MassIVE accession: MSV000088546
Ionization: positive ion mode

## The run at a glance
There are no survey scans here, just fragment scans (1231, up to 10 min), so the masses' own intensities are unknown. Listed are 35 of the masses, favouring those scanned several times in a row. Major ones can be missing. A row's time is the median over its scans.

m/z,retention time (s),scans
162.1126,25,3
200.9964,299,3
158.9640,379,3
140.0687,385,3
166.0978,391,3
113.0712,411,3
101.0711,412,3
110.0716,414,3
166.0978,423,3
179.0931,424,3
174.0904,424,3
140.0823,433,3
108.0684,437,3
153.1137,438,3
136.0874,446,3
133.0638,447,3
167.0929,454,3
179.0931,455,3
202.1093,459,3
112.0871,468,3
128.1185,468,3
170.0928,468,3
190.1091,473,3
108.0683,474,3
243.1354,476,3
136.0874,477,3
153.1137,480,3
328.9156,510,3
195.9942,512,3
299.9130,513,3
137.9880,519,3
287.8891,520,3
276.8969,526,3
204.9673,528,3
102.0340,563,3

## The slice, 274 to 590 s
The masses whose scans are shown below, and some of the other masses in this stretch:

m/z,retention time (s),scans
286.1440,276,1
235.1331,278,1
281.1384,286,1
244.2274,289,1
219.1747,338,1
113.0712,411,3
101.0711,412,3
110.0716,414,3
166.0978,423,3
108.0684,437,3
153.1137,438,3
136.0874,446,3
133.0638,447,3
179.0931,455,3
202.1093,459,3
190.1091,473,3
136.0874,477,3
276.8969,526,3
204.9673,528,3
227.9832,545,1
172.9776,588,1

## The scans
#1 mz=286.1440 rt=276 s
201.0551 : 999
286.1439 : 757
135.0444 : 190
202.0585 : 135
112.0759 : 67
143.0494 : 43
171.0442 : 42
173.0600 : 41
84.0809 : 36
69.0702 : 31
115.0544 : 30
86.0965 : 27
Putatively Piperine (C17H19NO3, [M+H]+): O=C(C=CC=Cc1ccc2c(c1)OCO2)N1CCCCC1.
Peak formulas, by exact mass: 69.0702: C5H9+ | 84.0809: C5H10N+ tetrahydropyridinium (piperidine type) | 86.0965: C5H12N+ from *N1CCCCC1 | 112.0759: C6H10NO+ from *C(=O)N1CCCCC1 | 115.0544: C9H7+ | 135.0444: C8H7O2+ | 143.0494: C10H7O+ | 171.0442: C11H7O2+ | 173.0600: C11H9O2+ from *C=CC=Cc1ccc2c(c1)OCO2 | 201.0551: C12H9O3+ from *C(=O)C=CC=Cc1ccc2c(c1)OCO2 | 286.1439: precursor

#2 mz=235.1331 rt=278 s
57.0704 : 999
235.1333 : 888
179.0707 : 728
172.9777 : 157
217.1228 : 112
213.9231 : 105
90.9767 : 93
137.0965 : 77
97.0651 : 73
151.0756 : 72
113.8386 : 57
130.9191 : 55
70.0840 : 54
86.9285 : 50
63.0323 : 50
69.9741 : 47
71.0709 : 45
C14H19O3+; most likely C14H18O3 as [M+H]+. No structure assigned. (p = 0.93).
Peak formulas, by exact mass: 57.0704: C4H9+ | 97.0651: C6H9O+ | 137.0965: C9H13O+ loss of C5H6O2 | 151.0756: C9H11O2+ loss of C5H8O | 179.0707: C10H11O3+ loss of C4H8 | 217.1228: C14H17O2+ loss of H2O | 235.1333: precursor
Ranked candidates for C14H18O3 [M+H]+: 7-tert-butyl-5,8-dihydroxy-3,4-dihydro-2H-naphthalen-1-one, CC(C)(C)c1cc(O)c2c(c1O)C(=O)CCC2 (9%) | 1-(3-acetyl-5-tert-butyl-2-hydroxyphenyl)ethanone, CC(=O)c1cc(C(C)(C)C)cc(C(C)=O)c1O (4%) | CC(C)(C)c1cc(C(=O)O)c(O)c2c1CCC2 (4%) | none of these (83%)

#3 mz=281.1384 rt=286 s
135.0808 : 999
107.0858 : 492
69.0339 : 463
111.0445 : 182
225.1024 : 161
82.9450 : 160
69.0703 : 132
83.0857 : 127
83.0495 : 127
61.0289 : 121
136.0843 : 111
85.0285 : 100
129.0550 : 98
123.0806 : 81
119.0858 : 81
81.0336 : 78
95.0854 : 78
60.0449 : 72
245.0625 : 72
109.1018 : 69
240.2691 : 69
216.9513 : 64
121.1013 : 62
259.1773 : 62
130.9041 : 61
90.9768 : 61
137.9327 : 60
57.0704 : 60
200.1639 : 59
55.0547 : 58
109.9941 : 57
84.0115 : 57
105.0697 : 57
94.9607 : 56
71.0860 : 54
The ion is C15H21O5+. (p = 1.00).
Peak formulas, by exact mass: 55.0547: C4H7+ | 57.0704: C4H9+ | 61.0289: C2H5O2+ | 69.0339: C4H5O+ | 69.0703: C5H9+ | 71.0860: C5H11+ | 81.0336: C5H5O+ | 83.0495: C5H7O+ | 83.0857: C6H11+ | 85.0285: C4H5O2+ | 95.0854: C7H11+ | 105.0697: C8H9+ | 107.0858: C8H11+ | 109.1018: C8H13+ | 111.0445: C6H7O2+ | 119.0858: C9H11+ | 121.1013: C9H13+ | 123.0806: C8H11O+ | 129.0550: C6H9O3+ | 135.0808: C9H11O+
Ranked candidates for C15H22O6 [M+H-H2O]+: Cc1ccc(C2OC(CO)C(O)C(C(O)CO)O2)cc1C (27%) | Cc1ccc(C2OCC(O)C(C(O)C(O)CO)O2)cc1C (9%) | Cc1ccc(C2OCC(O)C(C(O)C(O)CO)O2)c(C)c1 (7%) | none of these (57%)

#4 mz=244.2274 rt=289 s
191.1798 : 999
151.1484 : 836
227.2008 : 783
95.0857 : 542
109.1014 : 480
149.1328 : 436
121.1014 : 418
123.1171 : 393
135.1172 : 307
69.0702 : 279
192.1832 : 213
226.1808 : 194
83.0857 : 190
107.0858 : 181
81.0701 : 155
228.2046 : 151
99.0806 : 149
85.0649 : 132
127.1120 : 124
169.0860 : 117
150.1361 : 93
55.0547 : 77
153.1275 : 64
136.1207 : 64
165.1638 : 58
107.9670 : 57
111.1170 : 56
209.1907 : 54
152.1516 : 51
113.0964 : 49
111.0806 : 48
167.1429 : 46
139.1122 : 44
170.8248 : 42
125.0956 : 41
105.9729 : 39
The ion is C14H30NO2+. (p = 1.00).
Peak formulas, by exact mass: 55.0547: C4H7+ | 69.0702: C5H9+ | 81.0701: C6H9+ | 83.0857: C6H11+ | 85.0649: C5H9O+ | 95.0857: C7H11+ | 99.0806: C6H11O+ | 107.0858: C8H11+ | 109.1014: C8H13+ | 111.0806: C7H11O+ | 111.1170: C8H15+ | 113.0964: C7H13O+ | 121.1014: C9H13+ | 123.1171: C9H15+ | 125.0956: C8H13O+ | 127.1120: C8H15O+ | 149.1328: C11H17+ | 151.1484: C11H19+ | 165.1638: C12H21+ | 167.1429: C11H19O+ | 191.1798: C14H23+ loss of 2 H2O + NH3 | 209.1907: C14H25O+ loss of H2O + NH3 | 227.2008: C14H27O2+ loss of NH3

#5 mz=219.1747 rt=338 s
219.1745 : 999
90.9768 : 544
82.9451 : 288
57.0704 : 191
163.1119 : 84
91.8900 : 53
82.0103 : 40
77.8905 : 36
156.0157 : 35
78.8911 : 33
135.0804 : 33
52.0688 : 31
Ion formula probably C15H23O+.

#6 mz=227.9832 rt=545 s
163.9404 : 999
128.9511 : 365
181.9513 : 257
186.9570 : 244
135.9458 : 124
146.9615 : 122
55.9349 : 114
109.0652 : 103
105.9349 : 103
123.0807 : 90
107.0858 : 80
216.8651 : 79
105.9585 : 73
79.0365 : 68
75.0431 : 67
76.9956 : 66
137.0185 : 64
Likely inorganic or metal-containing ion. (p = 0.80)

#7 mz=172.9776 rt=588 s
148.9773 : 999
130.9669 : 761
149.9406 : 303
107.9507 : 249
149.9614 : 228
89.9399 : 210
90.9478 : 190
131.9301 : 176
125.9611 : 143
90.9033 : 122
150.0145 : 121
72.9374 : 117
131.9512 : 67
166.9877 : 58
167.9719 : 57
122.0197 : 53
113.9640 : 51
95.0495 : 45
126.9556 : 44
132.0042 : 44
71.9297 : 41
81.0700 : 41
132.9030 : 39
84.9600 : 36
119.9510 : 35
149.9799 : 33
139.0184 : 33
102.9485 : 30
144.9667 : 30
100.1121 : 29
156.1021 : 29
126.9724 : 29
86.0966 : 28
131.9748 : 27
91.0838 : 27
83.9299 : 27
Likely inorganic or metal-containing ion. (p = 0.80)

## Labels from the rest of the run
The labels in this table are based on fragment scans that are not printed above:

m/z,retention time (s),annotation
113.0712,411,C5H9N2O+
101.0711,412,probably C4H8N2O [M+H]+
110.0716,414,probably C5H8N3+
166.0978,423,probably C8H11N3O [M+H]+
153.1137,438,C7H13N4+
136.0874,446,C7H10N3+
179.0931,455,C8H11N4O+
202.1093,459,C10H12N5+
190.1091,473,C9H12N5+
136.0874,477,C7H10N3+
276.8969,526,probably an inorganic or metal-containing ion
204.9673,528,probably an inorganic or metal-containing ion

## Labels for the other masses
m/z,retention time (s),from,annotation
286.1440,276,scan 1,"putatively Piperine, C17H19NO3 [M+H]+"
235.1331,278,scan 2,probably C14H18O3 [M+H]+
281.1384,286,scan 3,C15H21O5+
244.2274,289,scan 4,C14H30NO2+
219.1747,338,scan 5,tentatively C15H23O+
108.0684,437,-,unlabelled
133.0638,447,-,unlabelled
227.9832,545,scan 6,probably an inorganic or metal-containing ion
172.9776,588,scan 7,probably an inorganic or metal-containing ion